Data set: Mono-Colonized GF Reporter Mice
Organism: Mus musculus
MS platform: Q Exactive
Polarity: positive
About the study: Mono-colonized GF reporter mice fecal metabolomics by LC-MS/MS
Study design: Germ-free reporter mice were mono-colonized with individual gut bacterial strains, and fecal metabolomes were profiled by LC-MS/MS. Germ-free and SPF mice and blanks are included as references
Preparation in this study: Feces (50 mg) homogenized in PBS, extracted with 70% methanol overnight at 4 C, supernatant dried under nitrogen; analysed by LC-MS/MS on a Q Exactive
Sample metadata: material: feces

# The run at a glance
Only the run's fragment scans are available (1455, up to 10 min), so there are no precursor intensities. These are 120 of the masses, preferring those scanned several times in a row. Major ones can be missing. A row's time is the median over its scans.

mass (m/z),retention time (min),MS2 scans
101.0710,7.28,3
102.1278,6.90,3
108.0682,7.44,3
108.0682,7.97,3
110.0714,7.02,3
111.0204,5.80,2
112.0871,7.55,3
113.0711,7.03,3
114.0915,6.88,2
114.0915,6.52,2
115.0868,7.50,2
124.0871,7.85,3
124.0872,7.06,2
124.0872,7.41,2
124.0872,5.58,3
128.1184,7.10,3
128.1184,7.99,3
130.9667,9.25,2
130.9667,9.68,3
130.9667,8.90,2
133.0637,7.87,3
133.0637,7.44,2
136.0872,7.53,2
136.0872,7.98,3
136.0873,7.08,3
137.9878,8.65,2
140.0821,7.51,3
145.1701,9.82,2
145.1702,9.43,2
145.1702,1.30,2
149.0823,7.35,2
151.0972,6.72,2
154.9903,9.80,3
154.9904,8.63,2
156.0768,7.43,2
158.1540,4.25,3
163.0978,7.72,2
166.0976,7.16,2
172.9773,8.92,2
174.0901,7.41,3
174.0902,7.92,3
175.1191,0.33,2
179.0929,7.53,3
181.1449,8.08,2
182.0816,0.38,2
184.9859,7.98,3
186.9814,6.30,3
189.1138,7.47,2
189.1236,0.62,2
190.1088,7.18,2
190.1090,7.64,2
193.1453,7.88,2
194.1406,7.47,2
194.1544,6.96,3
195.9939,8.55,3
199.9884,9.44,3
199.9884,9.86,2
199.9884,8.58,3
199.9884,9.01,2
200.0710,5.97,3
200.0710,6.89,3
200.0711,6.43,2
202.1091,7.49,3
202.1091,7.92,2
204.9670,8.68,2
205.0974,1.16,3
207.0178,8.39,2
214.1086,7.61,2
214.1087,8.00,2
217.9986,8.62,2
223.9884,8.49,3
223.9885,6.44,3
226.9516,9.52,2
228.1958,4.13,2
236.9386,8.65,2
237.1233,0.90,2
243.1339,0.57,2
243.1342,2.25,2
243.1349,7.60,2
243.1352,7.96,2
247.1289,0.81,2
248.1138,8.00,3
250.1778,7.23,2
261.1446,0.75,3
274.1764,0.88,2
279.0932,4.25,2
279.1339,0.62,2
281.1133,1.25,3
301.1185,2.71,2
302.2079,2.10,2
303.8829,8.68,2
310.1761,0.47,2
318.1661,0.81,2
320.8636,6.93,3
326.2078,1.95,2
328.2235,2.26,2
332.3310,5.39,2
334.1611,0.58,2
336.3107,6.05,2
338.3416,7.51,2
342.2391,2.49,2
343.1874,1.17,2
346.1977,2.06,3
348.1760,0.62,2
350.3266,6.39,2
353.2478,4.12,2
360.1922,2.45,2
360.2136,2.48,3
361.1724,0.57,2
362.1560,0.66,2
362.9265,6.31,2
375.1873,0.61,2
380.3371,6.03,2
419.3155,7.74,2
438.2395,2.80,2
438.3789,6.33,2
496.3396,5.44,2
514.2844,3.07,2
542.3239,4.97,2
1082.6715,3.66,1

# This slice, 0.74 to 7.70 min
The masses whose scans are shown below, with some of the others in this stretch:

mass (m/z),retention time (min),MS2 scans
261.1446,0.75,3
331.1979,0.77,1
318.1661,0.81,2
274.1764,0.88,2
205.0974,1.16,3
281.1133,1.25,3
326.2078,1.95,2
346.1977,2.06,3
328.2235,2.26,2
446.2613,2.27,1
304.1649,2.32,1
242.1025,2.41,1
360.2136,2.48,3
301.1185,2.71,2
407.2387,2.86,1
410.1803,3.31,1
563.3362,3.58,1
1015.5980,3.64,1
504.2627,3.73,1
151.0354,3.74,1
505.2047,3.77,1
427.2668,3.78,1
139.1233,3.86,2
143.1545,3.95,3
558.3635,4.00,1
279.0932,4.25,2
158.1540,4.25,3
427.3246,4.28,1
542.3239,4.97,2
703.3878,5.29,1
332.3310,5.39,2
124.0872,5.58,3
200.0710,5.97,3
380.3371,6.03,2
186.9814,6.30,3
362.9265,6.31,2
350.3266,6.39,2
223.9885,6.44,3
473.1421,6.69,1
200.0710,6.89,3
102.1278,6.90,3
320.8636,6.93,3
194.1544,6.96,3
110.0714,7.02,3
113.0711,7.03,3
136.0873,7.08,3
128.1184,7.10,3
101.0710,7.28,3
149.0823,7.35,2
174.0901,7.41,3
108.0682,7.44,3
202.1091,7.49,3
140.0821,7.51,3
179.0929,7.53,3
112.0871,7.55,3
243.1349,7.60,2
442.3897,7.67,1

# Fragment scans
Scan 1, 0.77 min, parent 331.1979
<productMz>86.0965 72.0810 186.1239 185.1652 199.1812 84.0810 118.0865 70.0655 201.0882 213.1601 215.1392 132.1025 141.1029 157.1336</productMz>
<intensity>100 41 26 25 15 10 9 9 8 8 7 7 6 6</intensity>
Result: [M+H]+ of C14H26N4O5; a weak lead is Asn-Val-Val, CC(C)C(NC(=O)C(NC(=O)C(N)CC(N)=O)C(C)C)C(=O)O or something close to it. Class: Polypeptides.
Annotated peaks:
  70.0655 C4H8N+
  72.0810 C4H10N+
  84.0810 C5H10N+
  86.0965 C5H12N+
  118.0865 C5H12NO2+
  132.1025 C6H14NO2+
  141.1029 C7H13N2O+
  157.1336 C8H17N2O+
  185.1652 C10H21N2O+
  186.1239 C8H16N3O2+
  199.1812 C11H23N2O+
  201.0882 C8H13N2O4+
  213.1601 C11H21N2O2+
  215.1392 C10H19N2O3+
Candidates for C14H26N4O5 [M+H]+, with the chance of each:
  Asn-Val-Val, CC(C)C(NC(=O)C(NC(=O)C(N)CC(N)=O)C(C)C)C(=O)O 0.37
  none of these 0.63

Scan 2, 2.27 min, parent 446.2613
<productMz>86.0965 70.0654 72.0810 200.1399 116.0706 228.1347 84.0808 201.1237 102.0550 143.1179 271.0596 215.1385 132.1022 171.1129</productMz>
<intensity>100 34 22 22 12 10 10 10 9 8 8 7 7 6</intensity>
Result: C19H36N5O7+; most likely C19H35N5O7 as [M+H]+. No structure assigned. A better scan would help confirm this.
Annotated peaks:
  70.0654 C4H8N+
  72.0810 C4H10N+
  84.0808 C5H10N+
  86.0965 C5H12N+
  102.0550 C4H8NO2+
  116.0706 C5H10NO2+
  132.1022 C6H14NO2+
  143.1179 C7H15N2O+
  171.1129 C8H15N2O2+
  200.1399 C9H18N3O2+
  201.1237 C9H17N2O3+
  215.1385 C10H19N2O3+
  228.1347 C10H18N3O3+
Candidates for C19H35N5O7 [M+H]+, with the chance of each:
  Asn-Leu-Leu-Ser, CC(C)CC(NC(=O)C(N)CC(N)=O)C(=O)NC(CC(C)C)C(=O)NC(CO)C(=O)O 0.12
  none of these 0.88

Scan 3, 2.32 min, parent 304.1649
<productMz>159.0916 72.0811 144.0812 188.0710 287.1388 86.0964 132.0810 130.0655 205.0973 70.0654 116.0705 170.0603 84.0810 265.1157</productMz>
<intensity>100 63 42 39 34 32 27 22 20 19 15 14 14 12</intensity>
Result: Likely Val-trp, CC(C)C(N)C(=O)NC(Cc1c[nH]c2ccccc12)C(=O)O or a close isomer (C16H21N3O3, [M+H]+).
Annotated peaks:
  70.0654 C4H8N+
  72.0811 C4H10N+
  84.0810 C5H10N+
  86.0964 C5H12N+
  116.0705 C5H10NO2+
  130.0655 C9H8N+
  132.0810 C9H10N+
  144.0812 C10H10N+
  159.0916 C10H11N2+
  170.0603 C11H8NO+
  188.0710 C11H10NO2+
  205.0973 C11H13N2O2+ loss of C5H9NO
  287.1388 C16H19N2O3+ loss of NH3

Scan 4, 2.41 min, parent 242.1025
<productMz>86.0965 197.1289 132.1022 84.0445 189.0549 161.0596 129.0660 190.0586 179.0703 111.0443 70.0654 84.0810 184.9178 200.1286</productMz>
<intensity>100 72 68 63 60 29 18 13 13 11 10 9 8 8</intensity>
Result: Best ion formula, uncertain: C11H16NO5+.
Annotated peaks:
  70.0654 C4H8N+
  84.0445 C4H6NO+
  84.0810 C5H10N+
  86.0965 C5H12N+
  111.0443 C6H7O2+
  161.0596 C10H9O2+
  179.0703 C10H11O3+ loss of CH5NO2
  189.0549 C11H9O3+ loss of 2 H2O + NH3

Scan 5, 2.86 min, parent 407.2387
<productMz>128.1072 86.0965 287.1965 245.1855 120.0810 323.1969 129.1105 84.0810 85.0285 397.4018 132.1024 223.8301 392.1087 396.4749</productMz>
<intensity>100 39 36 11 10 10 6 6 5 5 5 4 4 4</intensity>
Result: Precursor loses C6H10O5 to 245.1855. Low-mass fragments fit 128.1072 C7H14NO+, 120.0810 C8H10N+, 86.0965 C5H12N+, 84.0810 C5H10N+. Possible markers: 86.0965 (leucine or isoleucine immonium). Candidate ion formulas, none certain: C18H35N2O8+ 0.44.

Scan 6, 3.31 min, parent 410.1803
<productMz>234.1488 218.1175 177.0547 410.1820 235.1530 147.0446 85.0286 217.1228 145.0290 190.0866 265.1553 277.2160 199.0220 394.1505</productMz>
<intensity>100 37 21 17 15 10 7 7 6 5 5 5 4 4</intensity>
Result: Precursor loses C6H8O6 to 234.1488. Low-mass fragments fit 85.0286 C4H5O2+.

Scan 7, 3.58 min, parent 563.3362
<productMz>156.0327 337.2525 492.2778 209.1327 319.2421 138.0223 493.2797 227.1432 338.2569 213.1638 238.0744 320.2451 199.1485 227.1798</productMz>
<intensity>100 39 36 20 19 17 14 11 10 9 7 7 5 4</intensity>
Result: [M+NH4]+ of C27H47NO8S, probably CC(CCC(=O)NC(CO)CS(=O)(=O)O)C1CCC2C3C(O)CC4CC(O)CCC4(C)C3CC(O)C12C.
Annotated peaks:
  138.0223 C3H8NO3S+
  156.0327 C3H10NO4S+
  199.1485 C15H19+
  213.1638 C16H21+
  227.1432 C16H19O+
  227.1798 C17H23+
  238.0744 C8H16NO5S+
  492.2778 C27H42NO5S+
Candidates for C27H47NO8S [M+NH4]+, with the chance of each:
  CC(CCC(=O)NC(CO)CS(=O)(=O)O)C1CCC2C3C(O)CC4CC(O)CCC4(C)C3CC(O)C12C 0.70
  none of these 0.30

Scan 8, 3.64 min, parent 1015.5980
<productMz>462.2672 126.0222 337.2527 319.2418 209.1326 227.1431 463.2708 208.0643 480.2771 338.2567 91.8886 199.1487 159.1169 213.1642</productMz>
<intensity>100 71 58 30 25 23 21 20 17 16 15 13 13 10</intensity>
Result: Low-mass fragments fit 159.1169 C12H15+.

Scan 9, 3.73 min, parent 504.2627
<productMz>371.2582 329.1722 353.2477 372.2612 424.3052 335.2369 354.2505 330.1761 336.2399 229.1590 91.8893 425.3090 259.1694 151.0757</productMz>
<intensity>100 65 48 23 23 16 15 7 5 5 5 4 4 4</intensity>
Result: Best ion formula, uncertain: C24H42NO8S+. A better scan would help confirm this.

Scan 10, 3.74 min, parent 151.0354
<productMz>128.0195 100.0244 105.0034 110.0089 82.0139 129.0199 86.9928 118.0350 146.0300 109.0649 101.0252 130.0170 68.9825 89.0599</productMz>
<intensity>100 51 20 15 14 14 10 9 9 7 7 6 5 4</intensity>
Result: Reads as magnesium adduct ion (MgC5H7N2O2+).

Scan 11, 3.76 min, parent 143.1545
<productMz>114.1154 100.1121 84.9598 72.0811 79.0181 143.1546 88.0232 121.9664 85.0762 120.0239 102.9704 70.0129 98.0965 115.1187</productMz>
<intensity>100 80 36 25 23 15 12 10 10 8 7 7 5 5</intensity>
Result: C8H19N2+; most likely C8H18N2 as [M+H]+. No structure assigned.
Annotated peaks:
  72.0811 C4H10N+ loss of C4H9N
  85.0762 C4H9N2+ loss of C4H10
  98.0965 C6H12N+ loss of C2H7N
  100.1121 C6H14N+ loss of C2H5N
  143.1546 precursor

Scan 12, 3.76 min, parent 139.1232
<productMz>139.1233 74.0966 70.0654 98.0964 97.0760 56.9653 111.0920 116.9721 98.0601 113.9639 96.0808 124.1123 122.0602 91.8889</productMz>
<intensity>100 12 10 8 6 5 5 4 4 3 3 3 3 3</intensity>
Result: Best ion formula, uncertain: C8H15N2+. A better scan would help confirm this.
Annotated peaks:
  70.0654 C4H8N+ loss of C4H7N
  74.0966 C4H12N+ loss of C4H3N
  96.0808 C6H10N+ loss of C2H5N
  97.0760 C5H9N2+ loss of C3H6
  98.0964 C6H12N+ loss of C2H3N
  111.0920 C6H11N2+ loss of C2H4
  139.1233 precursor

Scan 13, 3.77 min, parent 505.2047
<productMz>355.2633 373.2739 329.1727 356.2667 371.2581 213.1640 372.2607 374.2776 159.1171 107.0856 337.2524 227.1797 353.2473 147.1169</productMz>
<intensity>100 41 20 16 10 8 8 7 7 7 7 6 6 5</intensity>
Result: Ion formula C24H34NaO10+; adduct and structure open. A better scan would help confirm this. Much of the strong signal is not assigned to this ion.

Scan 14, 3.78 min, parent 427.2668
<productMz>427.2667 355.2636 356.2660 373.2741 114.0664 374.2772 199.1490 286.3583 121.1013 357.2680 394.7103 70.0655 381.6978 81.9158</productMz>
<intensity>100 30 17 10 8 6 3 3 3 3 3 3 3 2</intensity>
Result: Best ion formula, uncertain: C21H40NaO7+. Another ion of the same compound would help confirm this.

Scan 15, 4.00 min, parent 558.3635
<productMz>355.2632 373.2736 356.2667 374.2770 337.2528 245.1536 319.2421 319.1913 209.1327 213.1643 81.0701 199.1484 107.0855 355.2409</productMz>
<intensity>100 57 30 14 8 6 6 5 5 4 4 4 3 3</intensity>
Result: Best ion formula, uncertain: C29H52NO9+. Much of the strong signal is not assigned to this ion.

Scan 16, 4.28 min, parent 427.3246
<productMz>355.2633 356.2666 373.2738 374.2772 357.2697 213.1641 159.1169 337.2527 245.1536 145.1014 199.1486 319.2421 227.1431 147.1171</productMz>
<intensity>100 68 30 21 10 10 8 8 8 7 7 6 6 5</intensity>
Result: Likely cholic acid, CC(CCC(=O)O)C1CCC2C3C(O)CC4CC(O)CCC4(C)C3CC(O)C12C or a close isomer (C24H40O5, [M+NH4]+). Class: Steroids and steroid derivatives. The selected precursor is its M+1 isotope peak.

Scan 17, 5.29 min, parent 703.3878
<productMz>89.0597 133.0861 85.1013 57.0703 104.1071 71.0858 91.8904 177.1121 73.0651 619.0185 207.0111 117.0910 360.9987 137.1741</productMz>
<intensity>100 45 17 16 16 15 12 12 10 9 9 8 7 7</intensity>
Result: Low-mass fragments fit 133.0861 C6H13O3+, 117.0910 C6H13O2+, 104.1071 C5H14NO+, 89.0597 C4H9O2+, 85.1013 C6H13+, 73.0651 C4H9O+, 71.0858 C5H11+, 57.0703 C4H9+. Possible markers: 133.0861 (polyethylene glycol unit), 104.1071 (choline), 89.0597 (polyethylene glycol unit).

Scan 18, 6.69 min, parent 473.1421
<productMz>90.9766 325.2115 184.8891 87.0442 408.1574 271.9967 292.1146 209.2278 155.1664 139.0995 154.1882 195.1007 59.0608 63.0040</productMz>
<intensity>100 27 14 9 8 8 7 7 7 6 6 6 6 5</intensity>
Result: Low-mass fragments fit 87.0442 C4H7O2+, 59.0608 C2H7N2+.

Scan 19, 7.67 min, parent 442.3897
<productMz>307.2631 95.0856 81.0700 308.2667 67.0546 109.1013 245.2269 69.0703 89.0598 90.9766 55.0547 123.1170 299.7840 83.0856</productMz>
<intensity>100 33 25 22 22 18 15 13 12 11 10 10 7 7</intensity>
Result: Best ion formula, uncertain: C26H52NO4+. Much of the strong signal is not assigned to this ion.

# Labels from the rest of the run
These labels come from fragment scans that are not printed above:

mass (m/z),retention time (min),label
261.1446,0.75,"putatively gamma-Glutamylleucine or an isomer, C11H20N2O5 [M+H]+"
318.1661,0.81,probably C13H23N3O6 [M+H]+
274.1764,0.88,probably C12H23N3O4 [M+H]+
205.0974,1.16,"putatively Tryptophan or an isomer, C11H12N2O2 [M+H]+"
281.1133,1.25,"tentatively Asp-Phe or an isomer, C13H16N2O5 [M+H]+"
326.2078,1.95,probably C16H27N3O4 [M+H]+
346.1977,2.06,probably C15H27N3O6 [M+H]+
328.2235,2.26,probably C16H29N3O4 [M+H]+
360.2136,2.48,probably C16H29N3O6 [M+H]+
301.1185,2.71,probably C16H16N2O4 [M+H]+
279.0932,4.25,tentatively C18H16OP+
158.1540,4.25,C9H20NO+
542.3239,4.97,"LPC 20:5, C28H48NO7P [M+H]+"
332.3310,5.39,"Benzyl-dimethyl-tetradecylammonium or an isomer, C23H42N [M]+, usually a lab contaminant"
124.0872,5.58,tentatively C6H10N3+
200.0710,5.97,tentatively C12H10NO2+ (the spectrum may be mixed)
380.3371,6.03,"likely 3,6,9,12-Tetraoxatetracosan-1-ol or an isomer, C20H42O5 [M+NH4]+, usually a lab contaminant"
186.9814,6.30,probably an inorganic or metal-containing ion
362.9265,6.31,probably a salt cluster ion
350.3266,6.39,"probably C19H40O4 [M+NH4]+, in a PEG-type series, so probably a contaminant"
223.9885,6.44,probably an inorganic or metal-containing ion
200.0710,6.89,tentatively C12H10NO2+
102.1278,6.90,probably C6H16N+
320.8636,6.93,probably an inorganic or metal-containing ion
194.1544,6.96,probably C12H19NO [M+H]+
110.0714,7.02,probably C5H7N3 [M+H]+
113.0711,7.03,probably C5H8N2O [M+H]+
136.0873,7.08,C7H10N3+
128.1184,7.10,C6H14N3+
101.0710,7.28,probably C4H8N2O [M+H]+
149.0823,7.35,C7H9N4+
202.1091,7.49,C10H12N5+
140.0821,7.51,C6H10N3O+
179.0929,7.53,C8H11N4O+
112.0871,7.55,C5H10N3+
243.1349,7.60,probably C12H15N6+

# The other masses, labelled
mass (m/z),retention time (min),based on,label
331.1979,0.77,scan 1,"tentatively Asn-Val-Val or an isomer, C14H26N4O5 [M+H]+"
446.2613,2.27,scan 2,probably C19H35N5O7 [M+H]+
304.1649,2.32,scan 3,"likely Val-trp or an isomer, C16H21N3O3 [M+H]+"
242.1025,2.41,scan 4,tentatively C11H16NO5+
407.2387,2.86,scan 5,unassigned
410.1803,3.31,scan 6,unassigned
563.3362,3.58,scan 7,"likely CC(CCC(=O)NC(CO)CS(=O)(=O)O)C1CCC2C3C(O)CC4CC(O)CCC4(C)C3CC(O)C12C, C27H47NO8S [M+NH4]+"
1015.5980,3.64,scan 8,unassigned
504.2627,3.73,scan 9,tentatively C24H42NO8S+
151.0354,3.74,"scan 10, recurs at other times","probably a magnesium adduct ion (perhaps background, or a peak's tail)"
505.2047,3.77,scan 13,probably C24H34NaO10+ (the spectrum may be mixed)
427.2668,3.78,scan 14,tentatively C21H40NaO7+
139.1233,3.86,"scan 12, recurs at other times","tentatively C8H15N2+ (perhaps background, or a peak's tail)"
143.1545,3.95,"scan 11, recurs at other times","probably C8H18N2 [M+H]+ (perhaps background, or a peak's tail)"
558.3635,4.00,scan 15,tentatively C29H52NO9+ (the spectrum may be mixed)
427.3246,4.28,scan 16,perhaps an isotope peak of C24H44NO5+
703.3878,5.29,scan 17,unassigned
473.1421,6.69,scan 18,unassigned
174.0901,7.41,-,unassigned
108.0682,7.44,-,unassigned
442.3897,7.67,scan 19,tentatively C26H52NO4+ (the spectrum may be mixed)